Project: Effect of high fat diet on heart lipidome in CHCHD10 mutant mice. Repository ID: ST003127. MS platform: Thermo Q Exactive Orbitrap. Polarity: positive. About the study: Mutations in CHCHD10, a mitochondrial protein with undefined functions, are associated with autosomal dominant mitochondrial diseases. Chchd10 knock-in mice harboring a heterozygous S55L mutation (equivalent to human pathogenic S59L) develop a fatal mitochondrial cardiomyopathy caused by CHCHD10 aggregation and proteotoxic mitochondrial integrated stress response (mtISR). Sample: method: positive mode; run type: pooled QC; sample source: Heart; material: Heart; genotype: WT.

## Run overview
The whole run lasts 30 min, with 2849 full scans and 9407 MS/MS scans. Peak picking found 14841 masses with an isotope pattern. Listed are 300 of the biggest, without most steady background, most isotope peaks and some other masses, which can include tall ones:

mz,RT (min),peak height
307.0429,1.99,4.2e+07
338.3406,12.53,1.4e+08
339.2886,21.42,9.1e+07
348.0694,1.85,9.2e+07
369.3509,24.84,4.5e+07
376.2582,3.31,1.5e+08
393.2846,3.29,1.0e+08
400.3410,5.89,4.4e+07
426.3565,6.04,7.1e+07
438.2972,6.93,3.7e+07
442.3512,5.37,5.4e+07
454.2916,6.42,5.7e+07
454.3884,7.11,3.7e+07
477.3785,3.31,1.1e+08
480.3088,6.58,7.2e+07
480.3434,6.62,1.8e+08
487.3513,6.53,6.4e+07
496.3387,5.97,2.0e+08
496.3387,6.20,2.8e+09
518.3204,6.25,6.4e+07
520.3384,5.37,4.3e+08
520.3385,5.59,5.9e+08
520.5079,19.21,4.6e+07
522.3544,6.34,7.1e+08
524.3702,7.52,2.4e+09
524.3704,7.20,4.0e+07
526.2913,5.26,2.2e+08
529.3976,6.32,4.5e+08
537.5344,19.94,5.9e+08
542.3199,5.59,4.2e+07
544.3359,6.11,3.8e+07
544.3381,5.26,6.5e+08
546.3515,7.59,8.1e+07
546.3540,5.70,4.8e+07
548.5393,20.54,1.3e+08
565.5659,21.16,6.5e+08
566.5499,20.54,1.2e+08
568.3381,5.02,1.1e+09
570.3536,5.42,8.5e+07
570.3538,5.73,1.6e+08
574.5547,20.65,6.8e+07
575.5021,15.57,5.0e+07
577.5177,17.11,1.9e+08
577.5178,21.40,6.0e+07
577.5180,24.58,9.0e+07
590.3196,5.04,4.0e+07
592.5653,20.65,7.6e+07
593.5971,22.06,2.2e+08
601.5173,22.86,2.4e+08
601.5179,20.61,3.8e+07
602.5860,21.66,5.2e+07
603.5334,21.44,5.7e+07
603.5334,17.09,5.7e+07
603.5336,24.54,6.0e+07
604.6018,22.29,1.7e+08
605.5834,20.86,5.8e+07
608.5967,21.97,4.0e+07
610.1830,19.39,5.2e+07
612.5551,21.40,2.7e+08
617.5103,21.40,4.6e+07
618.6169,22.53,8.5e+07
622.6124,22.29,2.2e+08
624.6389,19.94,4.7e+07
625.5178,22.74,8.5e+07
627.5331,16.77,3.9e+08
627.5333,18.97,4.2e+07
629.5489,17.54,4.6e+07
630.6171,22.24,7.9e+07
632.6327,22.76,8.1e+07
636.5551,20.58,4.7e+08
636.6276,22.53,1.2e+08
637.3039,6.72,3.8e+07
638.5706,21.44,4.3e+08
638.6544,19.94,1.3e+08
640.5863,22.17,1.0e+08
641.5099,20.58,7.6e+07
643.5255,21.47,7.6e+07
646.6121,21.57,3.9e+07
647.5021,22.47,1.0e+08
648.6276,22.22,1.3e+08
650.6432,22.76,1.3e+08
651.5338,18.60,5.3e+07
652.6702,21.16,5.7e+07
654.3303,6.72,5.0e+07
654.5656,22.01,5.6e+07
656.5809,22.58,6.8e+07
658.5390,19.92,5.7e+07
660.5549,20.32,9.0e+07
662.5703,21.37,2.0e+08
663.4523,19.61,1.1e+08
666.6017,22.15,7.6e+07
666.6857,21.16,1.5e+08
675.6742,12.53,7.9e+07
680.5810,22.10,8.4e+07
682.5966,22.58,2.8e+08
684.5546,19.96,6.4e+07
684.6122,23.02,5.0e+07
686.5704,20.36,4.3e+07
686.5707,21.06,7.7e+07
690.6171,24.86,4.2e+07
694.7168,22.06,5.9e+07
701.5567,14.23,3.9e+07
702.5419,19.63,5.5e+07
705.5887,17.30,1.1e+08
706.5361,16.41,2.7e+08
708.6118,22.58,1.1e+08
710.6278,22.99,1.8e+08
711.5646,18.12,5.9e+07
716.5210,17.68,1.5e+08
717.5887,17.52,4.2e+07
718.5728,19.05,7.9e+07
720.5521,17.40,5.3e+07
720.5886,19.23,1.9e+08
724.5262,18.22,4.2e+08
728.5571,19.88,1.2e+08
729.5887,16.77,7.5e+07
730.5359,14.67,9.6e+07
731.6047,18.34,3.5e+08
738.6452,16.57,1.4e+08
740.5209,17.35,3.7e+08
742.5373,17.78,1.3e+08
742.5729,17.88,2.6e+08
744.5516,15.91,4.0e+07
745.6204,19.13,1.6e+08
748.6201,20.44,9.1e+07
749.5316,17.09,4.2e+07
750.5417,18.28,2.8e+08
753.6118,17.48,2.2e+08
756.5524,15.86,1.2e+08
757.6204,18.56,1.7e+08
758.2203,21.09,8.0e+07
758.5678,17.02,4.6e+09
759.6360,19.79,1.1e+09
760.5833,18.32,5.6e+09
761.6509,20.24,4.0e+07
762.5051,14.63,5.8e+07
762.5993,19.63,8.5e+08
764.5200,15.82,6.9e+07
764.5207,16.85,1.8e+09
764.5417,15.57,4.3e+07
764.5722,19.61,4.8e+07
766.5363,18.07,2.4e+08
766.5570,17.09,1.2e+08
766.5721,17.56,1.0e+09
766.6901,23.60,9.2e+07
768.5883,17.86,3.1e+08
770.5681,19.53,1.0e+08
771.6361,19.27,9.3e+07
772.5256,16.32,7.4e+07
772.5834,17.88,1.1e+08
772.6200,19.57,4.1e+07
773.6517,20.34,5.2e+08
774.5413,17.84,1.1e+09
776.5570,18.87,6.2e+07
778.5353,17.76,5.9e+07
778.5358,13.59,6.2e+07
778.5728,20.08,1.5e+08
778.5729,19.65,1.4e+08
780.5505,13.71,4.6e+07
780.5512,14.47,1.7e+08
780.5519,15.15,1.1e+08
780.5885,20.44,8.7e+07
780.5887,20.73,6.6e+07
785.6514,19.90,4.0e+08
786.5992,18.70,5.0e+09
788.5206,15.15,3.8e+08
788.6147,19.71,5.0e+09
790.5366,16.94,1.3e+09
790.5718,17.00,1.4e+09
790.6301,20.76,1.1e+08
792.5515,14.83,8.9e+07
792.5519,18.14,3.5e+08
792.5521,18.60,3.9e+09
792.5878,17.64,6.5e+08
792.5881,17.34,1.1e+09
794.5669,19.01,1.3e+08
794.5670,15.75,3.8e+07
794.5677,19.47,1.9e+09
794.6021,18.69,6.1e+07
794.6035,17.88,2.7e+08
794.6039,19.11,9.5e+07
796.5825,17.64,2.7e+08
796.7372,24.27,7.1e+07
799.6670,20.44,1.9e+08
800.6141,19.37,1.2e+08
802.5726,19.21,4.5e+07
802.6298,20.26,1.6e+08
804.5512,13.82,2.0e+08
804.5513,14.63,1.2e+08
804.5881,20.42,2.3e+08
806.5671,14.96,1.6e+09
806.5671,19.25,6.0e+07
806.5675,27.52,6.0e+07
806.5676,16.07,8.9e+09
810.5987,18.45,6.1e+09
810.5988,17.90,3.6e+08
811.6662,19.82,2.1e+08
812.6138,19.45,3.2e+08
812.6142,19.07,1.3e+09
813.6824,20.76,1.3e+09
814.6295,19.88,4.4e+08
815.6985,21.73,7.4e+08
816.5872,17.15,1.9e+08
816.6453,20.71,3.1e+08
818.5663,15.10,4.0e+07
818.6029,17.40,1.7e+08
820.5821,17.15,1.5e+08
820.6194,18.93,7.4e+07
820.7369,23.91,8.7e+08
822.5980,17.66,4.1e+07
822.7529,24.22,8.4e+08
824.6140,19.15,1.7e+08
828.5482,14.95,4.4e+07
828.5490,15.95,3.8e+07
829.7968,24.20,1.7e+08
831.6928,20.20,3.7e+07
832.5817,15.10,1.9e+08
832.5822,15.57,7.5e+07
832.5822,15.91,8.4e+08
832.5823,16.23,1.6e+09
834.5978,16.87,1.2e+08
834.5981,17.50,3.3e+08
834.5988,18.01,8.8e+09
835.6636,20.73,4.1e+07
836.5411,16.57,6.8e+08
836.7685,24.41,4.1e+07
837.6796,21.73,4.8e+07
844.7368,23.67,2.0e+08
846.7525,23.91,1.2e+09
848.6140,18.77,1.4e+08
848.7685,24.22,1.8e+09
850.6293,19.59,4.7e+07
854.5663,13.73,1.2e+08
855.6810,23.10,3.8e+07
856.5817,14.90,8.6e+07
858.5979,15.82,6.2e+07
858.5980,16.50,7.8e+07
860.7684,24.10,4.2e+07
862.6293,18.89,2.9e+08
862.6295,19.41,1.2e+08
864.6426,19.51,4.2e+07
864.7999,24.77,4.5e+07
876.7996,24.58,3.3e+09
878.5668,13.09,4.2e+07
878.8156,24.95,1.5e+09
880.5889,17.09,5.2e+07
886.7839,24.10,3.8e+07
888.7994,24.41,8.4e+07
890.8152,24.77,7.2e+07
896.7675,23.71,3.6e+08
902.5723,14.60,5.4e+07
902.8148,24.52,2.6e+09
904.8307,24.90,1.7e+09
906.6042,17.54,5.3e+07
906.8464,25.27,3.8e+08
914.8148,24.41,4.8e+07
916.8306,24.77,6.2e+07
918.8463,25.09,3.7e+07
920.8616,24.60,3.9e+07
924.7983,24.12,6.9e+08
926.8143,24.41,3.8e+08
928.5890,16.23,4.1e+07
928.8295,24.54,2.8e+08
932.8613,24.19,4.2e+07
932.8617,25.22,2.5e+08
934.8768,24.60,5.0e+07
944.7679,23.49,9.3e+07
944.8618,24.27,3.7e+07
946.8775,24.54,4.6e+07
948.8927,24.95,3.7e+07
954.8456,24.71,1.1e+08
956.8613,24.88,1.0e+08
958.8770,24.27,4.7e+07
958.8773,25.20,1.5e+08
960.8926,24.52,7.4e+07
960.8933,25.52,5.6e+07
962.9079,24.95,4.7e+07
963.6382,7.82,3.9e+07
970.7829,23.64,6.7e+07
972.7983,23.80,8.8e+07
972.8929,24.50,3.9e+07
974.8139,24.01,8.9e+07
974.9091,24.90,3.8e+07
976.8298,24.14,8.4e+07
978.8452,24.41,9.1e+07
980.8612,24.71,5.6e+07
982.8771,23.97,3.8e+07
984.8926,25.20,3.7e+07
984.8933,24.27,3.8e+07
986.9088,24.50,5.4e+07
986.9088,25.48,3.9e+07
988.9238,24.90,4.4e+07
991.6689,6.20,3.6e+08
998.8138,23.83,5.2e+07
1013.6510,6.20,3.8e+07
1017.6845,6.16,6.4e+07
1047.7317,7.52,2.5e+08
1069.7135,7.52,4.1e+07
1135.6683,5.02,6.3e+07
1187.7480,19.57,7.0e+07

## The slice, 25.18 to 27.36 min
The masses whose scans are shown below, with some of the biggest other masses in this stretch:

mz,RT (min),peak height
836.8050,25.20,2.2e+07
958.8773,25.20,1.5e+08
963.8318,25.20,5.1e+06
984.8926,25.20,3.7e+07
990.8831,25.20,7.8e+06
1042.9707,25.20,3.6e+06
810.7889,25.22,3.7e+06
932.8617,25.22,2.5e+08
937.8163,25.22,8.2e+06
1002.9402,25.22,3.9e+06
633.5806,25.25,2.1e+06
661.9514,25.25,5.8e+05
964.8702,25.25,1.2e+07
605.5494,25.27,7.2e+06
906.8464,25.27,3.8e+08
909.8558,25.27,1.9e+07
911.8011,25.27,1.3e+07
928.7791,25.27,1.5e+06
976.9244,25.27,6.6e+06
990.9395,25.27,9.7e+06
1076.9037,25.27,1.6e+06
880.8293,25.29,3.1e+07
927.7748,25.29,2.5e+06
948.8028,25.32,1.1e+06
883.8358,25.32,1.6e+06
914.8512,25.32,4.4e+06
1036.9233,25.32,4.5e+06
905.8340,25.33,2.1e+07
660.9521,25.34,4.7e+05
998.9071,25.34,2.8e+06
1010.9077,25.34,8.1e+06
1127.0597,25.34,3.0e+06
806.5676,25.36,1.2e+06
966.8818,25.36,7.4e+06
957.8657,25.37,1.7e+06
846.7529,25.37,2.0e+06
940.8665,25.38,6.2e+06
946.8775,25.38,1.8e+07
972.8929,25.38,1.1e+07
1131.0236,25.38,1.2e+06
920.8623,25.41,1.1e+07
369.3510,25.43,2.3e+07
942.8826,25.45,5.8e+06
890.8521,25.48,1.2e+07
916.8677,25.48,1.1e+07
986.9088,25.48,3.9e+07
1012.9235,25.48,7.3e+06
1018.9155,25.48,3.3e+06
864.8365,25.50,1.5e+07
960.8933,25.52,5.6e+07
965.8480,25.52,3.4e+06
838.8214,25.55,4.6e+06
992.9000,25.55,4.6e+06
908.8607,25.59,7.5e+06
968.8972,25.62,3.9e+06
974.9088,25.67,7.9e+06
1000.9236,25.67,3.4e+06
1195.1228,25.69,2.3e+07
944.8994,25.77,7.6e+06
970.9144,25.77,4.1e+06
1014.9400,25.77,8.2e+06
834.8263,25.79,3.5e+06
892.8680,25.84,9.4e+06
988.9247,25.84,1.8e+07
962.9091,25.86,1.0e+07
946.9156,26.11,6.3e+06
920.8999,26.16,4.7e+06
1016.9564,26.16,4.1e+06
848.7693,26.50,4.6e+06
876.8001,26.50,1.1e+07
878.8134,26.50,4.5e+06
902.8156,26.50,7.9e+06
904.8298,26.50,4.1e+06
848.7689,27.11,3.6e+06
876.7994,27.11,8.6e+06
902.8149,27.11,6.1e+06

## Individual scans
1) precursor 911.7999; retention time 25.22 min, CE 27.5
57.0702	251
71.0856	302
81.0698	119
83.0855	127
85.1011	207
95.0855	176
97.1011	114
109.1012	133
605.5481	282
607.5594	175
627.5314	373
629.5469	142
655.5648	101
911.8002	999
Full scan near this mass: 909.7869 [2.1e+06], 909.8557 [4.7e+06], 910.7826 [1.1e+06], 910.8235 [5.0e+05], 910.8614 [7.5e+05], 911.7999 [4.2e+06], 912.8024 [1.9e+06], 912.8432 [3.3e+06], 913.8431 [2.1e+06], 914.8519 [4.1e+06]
Ion formula probably C57H108NaO6+.
Fragment ions:
- 911.8002 = C57H108NaO6+ (precursor)
- 655.5648 = C41H76NaO4+
- 629.5469 = C39H74NaO4+
- 627.5314 = C39H72NaO4+
- 109.1012 = C8H13+
- 97.1011 = C7H13+
- 95.0855 = C7H11+
- 85.1011 = C6H13+
- 83.0855 = C6H11+
- 81.0698 = C6H9+
- 71.0856 = C5H11+
- 57.0702 = C4H9+

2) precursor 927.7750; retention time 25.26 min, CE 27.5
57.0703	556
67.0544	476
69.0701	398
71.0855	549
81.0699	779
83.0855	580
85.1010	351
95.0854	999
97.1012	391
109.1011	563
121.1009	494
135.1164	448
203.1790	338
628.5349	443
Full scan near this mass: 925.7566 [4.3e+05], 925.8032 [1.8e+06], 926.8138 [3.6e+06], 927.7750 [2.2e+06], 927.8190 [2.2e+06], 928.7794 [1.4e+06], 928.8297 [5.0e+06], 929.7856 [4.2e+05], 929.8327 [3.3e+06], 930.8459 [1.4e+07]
Comes out with scan 1, and the two masses fit one molecule, C57H108O6, as [M+Na]+ there and [M+K]+ here. That would make the ion C57H108KO6+.
Fragment ions:
- 203.1790 = C15H23+
- 135.1164 = C10H15+
- 121.1009 = C9H13+
- 109.1011 = C8H13+
- 97.1012 = C7H13+
- 95.0854 = C7H11+
- 85.1010 = C6H13+
- 83.0855 = C6H11+
- 81.0699 = C6H9+
- 71.0855 = C5H11+
- 69.0701 = C5H9+
- 67.0544 = C5H7+
- 57.0703 = C4H9+

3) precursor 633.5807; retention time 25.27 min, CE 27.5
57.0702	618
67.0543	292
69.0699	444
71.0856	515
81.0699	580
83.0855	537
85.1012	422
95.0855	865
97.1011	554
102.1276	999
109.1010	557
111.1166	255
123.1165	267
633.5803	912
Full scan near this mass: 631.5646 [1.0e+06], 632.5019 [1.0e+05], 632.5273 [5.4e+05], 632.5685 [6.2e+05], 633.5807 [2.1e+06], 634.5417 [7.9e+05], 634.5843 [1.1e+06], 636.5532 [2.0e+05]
Composition C41H77O4+; not identified further. (p = 0.93).
Fragment ions:
- 633.5803 = C41H77O4+ (precursor)
- 123.1165 = C9H15+
- 111.1166 = C8H15+
- 109.1010 = C8H13+
- 97.1011 = C7H13+
- 95.0855 = C7H11+
- 85.1012 = C6H13+
- 83.0855 = C6H11+
- 81.0699 = C6H9+
- 71.0856 = C5H11+
- 69.0699 = C5H9+
- 67.0543 = C5H7+
- 57.0702 = C4H9+

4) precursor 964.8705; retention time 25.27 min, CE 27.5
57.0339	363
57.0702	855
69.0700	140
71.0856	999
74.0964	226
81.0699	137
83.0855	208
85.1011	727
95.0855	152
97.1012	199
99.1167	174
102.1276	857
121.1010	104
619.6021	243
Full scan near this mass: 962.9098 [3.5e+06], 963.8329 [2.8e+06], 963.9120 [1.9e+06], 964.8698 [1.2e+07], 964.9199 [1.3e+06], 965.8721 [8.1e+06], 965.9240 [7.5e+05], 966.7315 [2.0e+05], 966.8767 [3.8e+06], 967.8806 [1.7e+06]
Ion formula probably C63H114NO5+. This ion alone may not settle the call. (p = 0.73).
Fragment ions:
- 619.6021 = C41H79O3+
- 121.1010 = C9H13+
- 102.1276 = C6H16N+
- 99.1167 = C7H15+
- 97.1012 = C7H13+
- 95.0855 = C7H11+
- 85.1011 = C6H13+
- 83.0855 = C6H11+
- 81.0699 = C6H9+
- 74.0964 = C4H12N+
- 71.0856 = C5H11+
- 69.0700 = C5H9+
- 57.0702 = C4H9+
- 57.0339 = C3H5O+

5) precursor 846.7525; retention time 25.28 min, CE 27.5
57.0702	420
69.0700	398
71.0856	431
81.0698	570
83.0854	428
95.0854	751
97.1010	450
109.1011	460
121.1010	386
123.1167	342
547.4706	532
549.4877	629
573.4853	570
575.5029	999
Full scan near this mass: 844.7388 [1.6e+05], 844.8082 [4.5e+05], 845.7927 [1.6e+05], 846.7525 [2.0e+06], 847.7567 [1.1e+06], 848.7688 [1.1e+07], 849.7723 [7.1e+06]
Likely formula C53H96O6 ([M+NH4]+, ion C53H100NO6+). (p = 0.98). Class: Glycerolipids.
Fragment ions:
- 575.5029 = C37H67O4+
- 573.4853 = C37H65O4+
- 549.4877 = C35H65O4+
- 547.4706 = C35H63O4+
- 123.1167 = C9H15+
- 121.1010 = C9H13+
- 109.1011 = C8H13+
- 97.1010 = C7H13+
- 95.0854 = C7H11+
- 83.0854 = C6H11+
- 81.0698 = C6H9+
- 71.0856 = C5H11+
- 69.0700 = C5H9+
- 57.0702 = C4H9+

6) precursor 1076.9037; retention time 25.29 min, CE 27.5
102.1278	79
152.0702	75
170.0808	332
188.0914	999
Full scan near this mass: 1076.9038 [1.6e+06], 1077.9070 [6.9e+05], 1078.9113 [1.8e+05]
Low-mass fragments fit 170.0808 C8H12NO3+, 152.0702 C8H10NO2+, 102.1278 C6H16N+. Formula: undetermined. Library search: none.

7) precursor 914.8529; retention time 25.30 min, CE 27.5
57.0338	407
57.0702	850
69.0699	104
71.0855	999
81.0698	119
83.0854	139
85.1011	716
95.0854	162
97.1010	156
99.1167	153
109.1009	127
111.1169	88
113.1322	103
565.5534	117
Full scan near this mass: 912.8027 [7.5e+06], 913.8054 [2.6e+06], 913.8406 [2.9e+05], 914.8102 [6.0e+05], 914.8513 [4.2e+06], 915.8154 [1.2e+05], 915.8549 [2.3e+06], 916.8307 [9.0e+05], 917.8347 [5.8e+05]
Ion formula probably C59H112NO5+. This ion alone may not settle the call. (p = 0.88).
Fragment ions:
- 565.5534 = C37H73O3+
- 113.1322 = C8H17+
- 111.1169 = C8H15+
- 109.1009 = C8H13+
- 99.1167 = C7H15+
- 97.1010 = C7H13+
- 95.0854 = C7H11+
- 85.1011 = C6H13+
- 83.0854 = C6H11+
- 81.0698 = C6H9+
- 71.0855 = C5H11+
- 69.0699 = C5H9+
- 57.0702 = C4H9+
- 57.0338 = C3H5O+

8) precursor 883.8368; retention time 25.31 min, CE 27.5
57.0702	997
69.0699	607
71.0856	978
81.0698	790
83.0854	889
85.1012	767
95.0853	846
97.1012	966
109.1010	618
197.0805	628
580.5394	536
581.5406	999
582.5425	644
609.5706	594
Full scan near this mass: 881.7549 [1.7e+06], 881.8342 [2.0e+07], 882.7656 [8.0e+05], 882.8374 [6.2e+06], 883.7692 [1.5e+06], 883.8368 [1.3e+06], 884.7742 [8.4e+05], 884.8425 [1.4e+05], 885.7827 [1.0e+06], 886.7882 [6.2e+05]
Low-mass fragments fit 109.1010 C8H13+, 97.1012 C7H13+, 95.0853 C7H11+, 85.1012 C6H13+, 83.0854 C6H11+, 81.0698 C6H9+, 71.0856 C5H11+, 69.0699 C5H9+, 57.0702 C4H9+. Formula: undetermined. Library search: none. The spectrum may be mixed.

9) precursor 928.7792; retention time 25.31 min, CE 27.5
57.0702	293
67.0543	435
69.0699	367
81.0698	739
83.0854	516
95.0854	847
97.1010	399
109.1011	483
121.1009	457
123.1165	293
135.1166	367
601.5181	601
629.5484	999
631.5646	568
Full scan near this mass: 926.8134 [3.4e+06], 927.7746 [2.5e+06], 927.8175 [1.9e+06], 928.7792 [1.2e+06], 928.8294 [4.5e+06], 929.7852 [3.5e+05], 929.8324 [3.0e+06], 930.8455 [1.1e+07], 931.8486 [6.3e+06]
Low-mass fragments fit 135.1166 C10H15+, 123.1165 C9H15+, 121.1009 C9H13+, 109.1011 C8H13+, 97.1010 C7H13+, 95.0854 C7H11+, 83.0854 C6H11+, 81.0698 C6H9+, 69.0699 C5H9+, 67.0543 C5H7+, 57.0702 C4H9+. Formula: undetermined. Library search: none. The spectrum may be mixed.

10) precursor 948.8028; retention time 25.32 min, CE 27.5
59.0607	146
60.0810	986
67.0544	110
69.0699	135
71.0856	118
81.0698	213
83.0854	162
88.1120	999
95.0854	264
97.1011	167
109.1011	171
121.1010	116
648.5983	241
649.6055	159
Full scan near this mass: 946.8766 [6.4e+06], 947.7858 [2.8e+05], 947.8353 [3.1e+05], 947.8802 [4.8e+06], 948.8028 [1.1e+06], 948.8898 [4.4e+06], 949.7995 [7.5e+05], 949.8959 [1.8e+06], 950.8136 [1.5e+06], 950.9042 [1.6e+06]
Low-mass fragments fit 121.1010 C9H13+, 109.1011 C8H13+, 97.1011 C7H13+, 95.0854 C7H11+, 88.1120 C5H14N+, 83.0854 C6H11+, 81.0698 C6H9+, 71.0856 C5H11+, 69.0699 C5H9+, 67.0544 C5H7+, 60.0810 C3H10N+, 59.0607 C2H7N2+. Formula: undetermined. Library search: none. The spectrum may be mixed.

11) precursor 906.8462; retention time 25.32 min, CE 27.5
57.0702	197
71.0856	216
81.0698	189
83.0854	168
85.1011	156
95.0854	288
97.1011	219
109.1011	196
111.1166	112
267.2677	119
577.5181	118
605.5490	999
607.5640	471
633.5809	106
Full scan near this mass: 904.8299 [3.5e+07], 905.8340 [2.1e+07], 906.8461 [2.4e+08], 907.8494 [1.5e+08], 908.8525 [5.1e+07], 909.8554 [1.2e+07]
Appears at about the same time as scan 1, and the two masses fit one molecule, C57H108O6, as [M+Na]+ there and [M+NH4]+ here. triacylglycerol; TG 54:1; C57H108O6; [M+NH4]+.
Fragment ions:
- 633.5809 = C41H77O4+
- 607.5640 = C39H75O4+
- 605.5490 = C39H73O4+
- 577.5181 = C37H69O4+
- 267.2677 = C18H35O+
- 111.1166 = C8H15+
- 109.1011 = C8H13+
- 97.1011 = C7H13+
- 95.0854 = C7H11+
- 85.1011 = C6H13+
- 83.0854 = C6H11+
- 81.0698 = C6H9+
- 71.0856 = C5H11+
- 57.0702 = C4H9+

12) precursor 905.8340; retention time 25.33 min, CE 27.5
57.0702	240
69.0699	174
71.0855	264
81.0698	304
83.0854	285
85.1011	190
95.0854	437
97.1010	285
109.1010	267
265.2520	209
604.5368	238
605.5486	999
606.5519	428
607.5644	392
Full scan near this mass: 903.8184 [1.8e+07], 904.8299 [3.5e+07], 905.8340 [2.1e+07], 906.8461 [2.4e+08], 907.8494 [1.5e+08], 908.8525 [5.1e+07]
Ion formula probably C57H110NO6+.

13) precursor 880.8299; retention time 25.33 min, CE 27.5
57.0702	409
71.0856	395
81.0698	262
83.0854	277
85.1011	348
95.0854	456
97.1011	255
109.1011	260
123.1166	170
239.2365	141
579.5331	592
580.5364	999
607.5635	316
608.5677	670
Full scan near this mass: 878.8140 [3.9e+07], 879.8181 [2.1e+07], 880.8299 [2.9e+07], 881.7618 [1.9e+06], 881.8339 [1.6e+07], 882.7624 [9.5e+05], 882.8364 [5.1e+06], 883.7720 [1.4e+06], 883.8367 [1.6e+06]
[M+NH4]+ of TG 52:0, C55H106O6 (rule-based lipid annotation). Only the total of carbons and double bonds is known.
Fragment ions:
- 607.5635 = C39H75O4+
- 579.5331 = C37H71O4+
- 239.2365 = C16H31O+
- 123.1166 = C9H15+
- 109.1011 = C8H13+
- 97.1011 = C7H13+
- 95.0854 = C7H11+
- 85.1011 = C6H13+
- 83.0854 = C6H11+
- 81.0698 = C6H9+
- 71.0856 = C5H11+
- 57.0702 = C4H9+

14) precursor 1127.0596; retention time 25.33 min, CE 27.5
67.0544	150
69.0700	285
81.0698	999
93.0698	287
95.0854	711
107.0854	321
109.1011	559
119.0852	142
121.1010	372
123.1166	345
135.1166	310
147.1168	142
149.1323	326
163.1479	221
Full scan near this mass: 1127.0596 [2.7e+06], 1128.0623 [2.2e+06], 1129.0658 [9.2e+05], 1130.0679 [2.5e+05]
Ion formula probably C80H136NO+. (p = 0.62).
Structure candidates for C80H132O [M+NH4]+, most likely first:
- Dolichol-16, CC(C)=CCCC(C)=CCCC(C)=CCCC(C)=CCCC(C)=CCCC(C)=CCCC(C)=CCCC(C)=CCCC(C)=CCCC(C)=CCCC(C)=CCCC(C)=CCCC(C)=CCCC(C)=CCCC(C)=CCCC(C)CCO (0.29)
- something else (0.71)
Fragment ions:
- 163.1479 = C12H19+
- 149.1323 = C11H17+
- 147.1168 = C11H15+
- 135.1166 = C10H15+
- 123.1166 = C9H15+
- 121.1010 = C9H13+
- 119.0852 = C9H11+
- 109.1011 = C8H13+
- 107.0854 = C8H11+
- 95.0854 = C7H11+
- 93.0698 = C7H9+
- 81.0698 = C6H9+
- 69.0700 = C5H9+
- 67.0544 = C5H7+

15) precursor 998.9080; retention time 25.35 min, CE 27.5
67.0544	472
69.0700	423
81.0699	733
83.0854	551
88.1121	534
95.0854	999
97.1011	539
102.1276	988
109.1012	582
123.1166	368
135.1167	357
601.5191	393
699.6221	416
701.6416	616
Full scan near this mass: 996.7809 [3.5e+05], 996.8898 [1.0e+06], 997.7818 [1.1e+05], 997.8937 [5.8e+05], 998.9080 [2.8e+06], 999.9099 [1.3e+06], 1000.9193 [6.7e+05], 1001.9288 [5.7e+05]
Composition C64H120NO6+; not identified further. (p = 0.99). Class: Glycerolipids.
Fragment ions:
- 701.6416 = C46H85O4+
- 601.5191 = C39H69O4+
- 135.1167 = C10H15+
- 123.1166 = C9H15+
- 109.1012 = C8H13+
- 97.1011 = C7H13+
- 95.0854 = C7H11+
- 83.0854 = C6H11+
- 81.0699 = C6H9+
- 69.0700 = C5H9+
- 67.0544 = C5H7+

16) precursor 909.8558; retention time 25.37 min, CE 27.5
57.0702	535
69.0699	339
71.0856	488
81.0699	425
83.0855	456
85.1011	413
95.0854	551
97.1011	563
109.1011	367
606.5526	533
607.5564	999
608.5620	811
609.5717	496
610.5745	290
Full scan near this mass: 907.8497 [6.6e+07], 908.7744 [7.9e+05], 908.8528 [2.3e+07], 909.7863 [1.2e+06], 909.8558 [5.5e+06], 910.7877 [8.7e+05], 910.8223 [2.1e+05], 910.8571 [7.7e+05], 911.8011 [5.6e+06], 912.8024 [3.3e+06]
Composition C56H113N2O6+; not identified further. This ion alone may not settle the call. (p = 0.98).
Fragment ions:
- 610.5745 = C38H76NO4+
- 608.5620 = C38H74NO4+
- 109.1011 = C8H13+
- 97.1011 = C7H13+
- 95.0854 = C7H11+
- 85.1011 = C6H13+
- 83.0855 = C6H11+
- 81.0699 = C6H9+
- 71.0856 = C5H11+
- 69.0699 = C5H9+
- 57.0702 = C4H9+

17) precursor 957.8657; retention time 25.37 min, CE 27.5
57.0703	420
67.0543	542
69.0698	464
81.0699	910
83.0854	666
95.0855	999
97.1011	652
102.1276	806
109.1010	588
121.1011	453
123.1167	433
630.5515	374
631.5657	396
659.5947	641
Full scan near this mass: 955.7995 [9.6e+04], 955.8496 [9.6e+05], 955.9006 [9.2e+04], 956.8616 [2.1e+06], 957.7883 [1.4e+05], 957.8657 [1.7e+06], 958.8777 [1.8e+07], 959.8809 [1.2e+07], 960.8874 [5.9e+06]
Composition C61H114NO6+; not identified further. (p = 0.94) Class: Glycerolipids. The selected precursor is its M+1 isotope peak.

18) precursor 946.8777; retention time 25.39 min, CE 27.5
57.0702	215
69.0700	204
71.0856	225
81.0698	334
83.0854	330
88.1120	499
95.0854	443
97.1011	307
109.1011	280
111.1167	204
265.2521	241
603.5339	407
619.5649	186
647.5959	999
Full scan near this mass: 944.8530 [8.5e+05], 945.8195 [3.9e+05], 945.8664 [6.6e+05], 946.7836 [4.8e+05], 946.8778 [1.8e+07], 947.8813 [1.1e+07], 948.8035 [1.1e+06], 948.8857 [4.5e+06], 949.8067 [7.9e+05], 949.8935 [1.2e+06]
Composition C60H116NO6+; not identified further. (p = 0.99). Class: Glycerolipids.
Fragment ions:
- 647.5959 = C42H79O4+
- 619.5649 = C40H75O4+
- 603.5339 = C39H71O4+
- 265.2521 = C18H33O+
- 111.1167 = C8H15+
- 109.1011 = C8H13+
- 97.1011 = C7H13+
- 95.0854 = C7H11+
- 83.0854 = C6H11+
- 81.0698 = C6H9+
- 71.0856 = C5H11+
- 69.0700 = C5H9+
- 57.0702 = C4H9+

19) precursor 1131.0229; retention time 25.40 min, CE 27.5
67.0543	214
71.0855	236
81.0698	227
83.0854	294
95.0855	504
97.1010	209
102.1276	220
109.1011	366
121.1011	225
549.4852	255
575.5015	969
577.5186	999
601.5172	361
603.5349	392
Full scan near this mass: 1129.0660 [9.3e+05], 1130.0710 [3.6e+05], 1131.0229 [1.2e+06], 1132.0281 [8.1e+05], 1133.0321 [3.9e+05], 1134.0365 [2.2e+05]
Low-mass fragments fit 121.1011 C9H13+, 109.1011 C8H13+, 102.1276 C6H16N+, 97.1010 C7H13+, 95.0855 C7H11+, 83.0854 C6H11+, 81.0698 C6H9+, 71.0855 C5H11+, 67.0543 C5H7+. Formula: undetermined. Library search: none.

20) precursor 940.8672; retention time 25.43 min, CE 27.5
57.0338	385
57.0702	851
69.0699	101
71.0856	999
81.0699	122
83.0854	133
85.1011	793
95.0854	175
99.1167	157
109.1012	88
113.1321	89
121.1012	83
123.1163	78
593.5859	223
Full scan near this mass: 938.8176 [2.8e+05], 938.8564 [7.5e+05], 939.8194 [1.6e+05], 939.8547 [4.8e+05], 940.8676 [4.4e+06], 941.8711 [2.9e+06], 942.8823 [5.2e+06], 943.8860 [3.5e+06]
Ion formula probably C61H114NO5+. This ion alone may not settle the call. (p = 0.89).
Fragment ions:
- 593.5859 = C39H77O3+
- 123.1163 = C9H15+
- 121.1012 = C9H13+
- 113.1321 = C8H17+
- 109.1012 = C8H13+
- 99.1167 = C7H15+
- 95.0854 = C7H11+
- 85.1011 = C6H13+
- 83.0854 = C6H11+
- 81.0699 = C6H9+
- 71.0856 = C5H11+
- 69.0699 = C5H9+
- 57.0702 = C4H9+
- 57.0338 = C3H5O+

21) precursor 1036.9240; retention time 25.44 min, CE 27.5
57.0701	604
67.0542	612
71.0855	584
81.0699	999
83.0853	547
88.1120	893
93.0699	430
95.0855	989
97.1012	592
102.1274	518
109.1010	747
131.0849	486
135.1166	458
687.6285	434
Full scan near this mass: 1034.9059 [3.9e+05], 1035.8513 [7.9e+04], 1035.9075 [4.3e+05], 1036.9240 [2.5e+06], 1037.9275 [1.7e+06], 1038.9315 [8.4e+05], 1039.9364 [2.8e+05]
Composition C67H122NO6+; not identified further. (p = 0.96). Class: Glycerolipids.
Fragment ions:
- 687.6285 = C45H83O4+
- 135.1166 = C10H15+
- 131.0849 = C10H11+
- 109.1010 = C8H13+
- 97.1012 = C7H13+
- 95.0855 = C7H11+
- 93.0699 = C7H9+
- 83.0853 = C6H11+
- 81.0699 = C6H9+
- 71.0855 = C5H11+
- 67.0542 = C5H7+
- 57.0701 = C4H9+

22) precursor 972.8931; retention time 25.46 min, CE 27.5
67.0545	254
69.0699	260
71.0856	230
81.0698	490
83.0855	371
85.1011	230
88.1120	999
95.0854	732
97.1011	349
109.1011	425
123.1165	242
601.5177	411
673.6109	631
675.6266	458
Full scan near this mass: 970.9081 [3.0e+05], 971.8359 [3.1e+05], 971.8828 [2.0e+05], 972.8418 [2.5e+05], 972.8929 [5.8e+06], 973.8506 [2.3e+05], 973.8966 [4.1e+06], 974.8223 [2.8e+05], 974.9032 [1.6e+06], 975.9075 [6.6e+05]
Composition C62H118NO6+; not identified further. (p = 0.98). Class: Glycerolipids.
Fragment ions:
- 675.6266 = C44H83O4+
- 673.6109 = C44H81O4+
- 601.5177 = C39H69O4+
- 123.1165 = C9H15+
- 109.1011 = C8H13+
- 97.1011 = C7H13+
- 95.0854 = C7H11+
- 85.1011 = C6H13+
- 83.0855 = C6H11+
- 81.0698 = C6H9+
- 71.0856 = C5H11+
- 69.0699 = C5H9+
- 67.0545 = C5H7+

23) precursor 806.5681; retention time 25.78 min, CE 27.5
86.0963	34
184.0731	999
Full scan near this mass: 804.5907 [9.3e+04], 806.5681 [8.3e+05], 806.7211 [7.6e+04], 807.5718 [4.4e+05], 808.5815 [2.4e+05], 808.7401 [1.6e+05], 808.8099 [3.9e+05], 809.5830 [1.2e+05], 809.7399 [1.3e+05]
Composition C46H81NO8P+; not identified further. (p = 0.96) Class: Glycerophospholipids.

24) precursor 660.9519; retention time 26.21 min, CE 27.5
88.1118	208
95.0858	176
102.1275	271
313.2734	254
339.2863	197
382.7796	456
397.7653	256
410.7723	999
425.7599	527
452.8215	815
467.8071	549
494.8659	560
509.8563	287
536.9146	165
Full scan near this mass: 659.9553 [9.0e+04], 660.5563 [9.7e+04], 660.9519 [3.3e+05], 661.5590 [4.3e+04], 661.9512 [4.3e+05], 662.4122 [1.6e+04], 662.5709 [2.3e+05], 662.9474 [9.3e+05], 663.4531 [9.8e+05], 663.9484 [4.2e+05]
Reads as inorganic or metal-containing ion. (p = 0.80)

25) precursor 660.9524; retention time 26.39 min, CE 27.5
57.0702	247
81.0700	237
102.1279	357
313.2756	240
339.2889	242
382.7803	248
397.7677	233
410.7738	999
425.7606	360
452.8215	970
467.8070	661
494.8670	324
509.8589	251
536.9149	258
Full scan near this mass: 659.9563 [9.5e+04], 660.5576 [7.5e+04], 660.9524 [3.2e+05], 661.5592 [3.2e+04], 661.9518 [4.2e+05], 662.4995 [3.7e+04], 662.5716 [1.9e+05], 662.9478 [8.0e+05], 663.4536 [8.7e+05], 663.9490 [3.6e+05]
Reads as inorganic or metal-containing ion. (p = 0.80)

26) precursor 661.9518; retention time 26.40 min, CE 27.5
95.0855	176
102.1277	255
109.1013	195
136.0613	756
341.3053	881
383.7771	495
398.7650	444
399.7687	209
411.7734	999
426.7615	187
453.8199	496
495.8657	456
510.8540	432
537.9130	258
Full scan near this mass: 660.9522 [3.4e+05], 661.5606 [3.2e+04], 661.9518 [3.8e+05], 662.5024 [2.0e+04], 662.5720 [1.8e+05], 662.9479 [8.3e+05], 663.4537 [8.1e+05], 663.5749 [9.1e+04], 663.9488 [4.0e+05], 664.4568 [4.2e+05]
Low-mass fragments fit 136.0613 C5H6N5+, 109.1013 C8H13+, 102.1277 C6H16N+, 95.0855 C7H11+. Often a marker: 136.0613 (protonated adenine); isomers are possible. Formula: undetermined. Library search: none.

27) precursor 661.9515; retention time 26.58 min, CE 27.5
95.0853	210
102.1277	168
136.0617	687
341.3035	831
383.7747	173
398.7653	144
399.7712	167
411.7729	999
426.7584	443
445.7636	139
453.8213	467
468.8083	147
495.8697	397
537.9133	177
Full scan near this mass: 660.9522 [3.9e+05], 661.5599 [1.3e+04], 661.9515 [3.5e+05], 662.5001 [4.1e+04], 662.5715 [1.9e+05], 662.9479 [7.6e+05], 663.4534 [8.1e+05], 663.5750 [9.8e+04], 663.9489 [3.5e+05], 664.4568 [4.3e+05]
Low-mass fragments fit 136.0617 C5H6N5+, 102.1277 C6H16N+, 95.0853 C7H11+. Often a marker: 136.0617 (protonated adenine); isomers are possible. Formula: undetermined. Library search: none.

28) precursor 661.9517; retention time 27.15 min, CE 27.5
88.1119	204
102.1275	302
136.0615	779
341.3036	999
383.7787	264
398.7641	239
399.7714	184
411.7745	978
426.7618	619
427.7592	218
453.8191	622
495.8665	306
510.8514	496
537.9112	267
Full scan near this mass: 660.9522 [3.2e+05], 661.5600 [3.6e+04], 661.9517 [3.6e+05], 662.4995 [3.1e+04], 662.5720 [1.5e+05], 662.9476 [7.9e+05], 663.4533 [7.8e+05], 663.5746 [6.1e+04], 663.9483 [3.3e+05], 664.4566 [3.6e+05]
Low-mass fragments fit 136.0615 C5H6N5+, 102.1275 C6H16N+, 88.1119 C5H14N+. Often a marker: 136.0615 (protonated adenine); isomers are possible. Formula: undetermined. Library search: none.

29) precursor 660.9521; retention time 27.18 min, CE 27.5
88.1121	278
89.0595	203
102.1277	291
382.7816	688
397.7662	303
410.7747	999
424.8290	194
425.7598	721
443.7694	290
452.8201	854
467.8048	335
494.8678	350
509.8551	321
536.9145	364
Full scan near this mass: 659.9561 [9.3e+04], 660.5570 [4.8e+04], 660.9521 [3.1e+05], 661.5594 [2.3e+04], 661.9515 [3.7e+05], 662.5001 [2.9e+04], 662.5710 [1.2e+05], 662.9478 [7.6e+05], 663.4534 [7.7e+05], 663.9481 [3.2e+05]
Reads as inorganic or metal-containing ion. (p = 0.80)

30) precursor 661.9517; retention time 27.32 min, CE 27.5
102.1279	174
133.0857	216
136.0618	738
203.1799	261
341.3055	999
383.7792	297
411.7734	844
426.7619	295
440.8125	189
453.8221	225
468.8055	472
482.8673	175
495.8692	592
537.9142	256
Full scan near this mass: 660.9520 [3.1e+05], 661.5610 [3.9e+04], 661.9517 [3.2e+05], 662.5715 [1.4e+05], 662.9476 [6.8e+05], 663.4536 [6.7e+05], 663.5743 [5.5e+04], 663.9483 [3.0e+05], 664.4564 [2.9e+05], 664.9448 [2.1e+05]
Low-mass fragments fit 136.0618 C5H6N5+, 133.0857 C6H13O3+, 102.1279 C6H16N+. Often a marker: 136.0618 (protonated adenine), 133.0857 (polyethylene glycol unit); isomers are possible. Formula: undetermined. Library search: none.

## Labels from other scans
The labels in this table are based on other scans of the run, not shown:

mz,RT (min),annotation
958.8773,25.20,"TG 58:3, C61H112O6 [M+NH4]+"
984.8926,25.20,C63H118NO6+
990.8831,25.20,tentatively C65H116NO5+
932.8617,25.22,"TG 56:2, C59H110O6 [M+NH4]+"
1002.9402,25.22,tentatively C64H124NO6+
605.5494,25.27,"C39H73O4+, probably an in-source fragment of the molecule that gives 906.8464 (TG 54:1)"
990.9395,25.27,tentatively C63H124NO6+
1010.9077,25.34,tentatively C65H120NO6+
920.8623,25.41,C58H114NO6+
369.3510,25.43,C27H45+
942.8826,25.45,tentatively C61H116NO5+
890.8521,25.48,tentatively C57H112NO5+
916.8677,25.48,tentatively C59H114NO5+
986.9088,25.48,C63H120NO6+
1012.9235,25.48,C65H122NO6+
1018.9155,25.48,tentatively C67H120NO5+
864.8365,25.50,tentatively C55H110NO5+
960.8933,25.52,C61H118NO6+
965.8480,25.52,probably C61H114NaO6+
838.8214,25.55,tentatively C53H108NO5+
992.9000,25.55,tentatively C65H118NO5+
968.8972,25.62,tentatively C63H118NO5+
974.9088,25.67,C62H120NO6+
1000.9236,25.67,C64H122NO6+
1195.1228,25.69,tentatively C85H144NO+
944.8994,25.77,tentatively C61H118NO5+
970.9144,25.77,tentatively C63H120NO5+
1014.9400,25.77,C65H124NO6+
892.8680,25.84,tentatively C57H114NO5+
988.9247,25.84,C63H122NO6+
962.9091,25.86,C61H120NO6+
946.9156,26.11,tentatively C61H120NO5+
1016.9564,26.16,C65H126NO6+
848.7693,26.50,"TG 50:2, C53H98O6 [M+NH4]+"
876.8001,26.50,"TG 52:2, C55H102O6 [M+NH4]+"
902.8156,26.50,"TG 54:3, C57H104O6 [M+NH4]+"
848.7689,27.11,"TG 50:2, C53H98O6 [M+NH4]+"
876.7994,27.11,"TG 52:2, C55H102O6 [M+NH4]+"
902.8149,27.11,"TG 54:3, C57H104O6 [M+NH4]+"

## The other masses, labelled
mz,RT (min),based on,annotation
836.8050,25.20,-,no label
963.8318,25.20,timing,probably [M+Na]+ of the molecule that gives 958.8773 (TG 58:3)
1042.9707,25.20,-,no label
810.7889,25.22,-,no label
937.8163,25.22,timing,probably [M+Na]+ of the molecule that gives 932.8617 (TG 56:2)
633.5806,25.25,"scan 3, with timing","C41H77O4+, probably an in-source fragment of the molecule that gives 906.8464 (TG 54:1)"
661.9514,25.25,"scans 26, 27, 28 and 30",no label
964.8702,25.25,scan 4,tentatively C63H114NO5+
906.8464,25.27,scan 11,"TG 54:1, C57H108O6 [M+NH4]+"
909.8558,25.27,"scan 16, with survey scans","probably an isotope peak of 906.8464, and not the ion that its scan alone suggests"
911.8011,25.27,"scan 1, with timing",probably [M+Na]+ of the molecule that gives 906.8464 (TG 54:1)
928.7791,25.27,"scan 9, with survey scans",probably an isotope peak of 927.7748
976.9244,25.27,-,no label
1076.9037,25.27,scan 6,no label
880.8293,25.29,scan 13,"TG 52:0, C55H106O6 [M+NH4]+"
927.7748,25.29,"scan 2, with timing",probably [M+K]+ of the molecule that gives 906.8464 (TG 54:1)
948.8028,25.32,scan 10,no label
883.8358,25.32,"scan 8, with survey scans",probably an isotope peak of 880.8293
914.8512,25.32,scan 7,tentatively C59H112NO5+
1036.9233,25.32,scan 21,C67H122NO6+
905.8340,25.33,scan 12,perhaps an isotope peak of C57H110NO6+
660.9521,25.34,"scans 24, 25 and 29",probably an inorganic or metal-containing ion
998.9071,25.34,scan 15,C64H120NO6+
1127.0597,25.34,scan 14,tentatively C80H136NO+
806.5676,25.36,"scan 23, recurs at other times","C46H81NO8P+ (perhaps background, or a peak's tail)"
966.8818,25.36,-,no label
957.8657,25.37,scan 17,perhaps an isotope peak of C61H114NO6+
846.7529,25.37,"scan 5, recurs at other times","probably C53H96O6 [M+NH4]+ (perhaps background, or a peak's tail)"
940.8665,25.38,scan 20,tentatively C61H114NO5+
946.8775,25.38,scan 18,C60H116NO6+
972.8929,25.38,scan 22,C62H118NO6+
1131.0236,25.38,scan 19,no label
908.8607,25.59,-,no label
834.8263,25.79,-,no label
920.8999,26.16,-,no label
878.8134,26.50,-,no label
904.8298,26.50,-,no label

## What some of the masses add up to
- At 25.20 min, 2 masses probably come from one molecule, TG 58:3 (C61H112O6): 958.8773 [M+NH4]+ and 963.8318 [M+Na]+.
- At 25.22 min, 2 masses probably come from one molecule, TG 56:2 (C59H110O6): 932.8617 [M+NH4]+ and 937.8163 [M+Na]+.
- At 25.27 min, 5 masses probably come from one molecule, TG 54:1 (C57H108O6): 906.8464 [M+NH4]+, 911.8011 [M+Na]+, 927.7748 [M+K]+, 605.5494 fragment and 633.5806 fragment.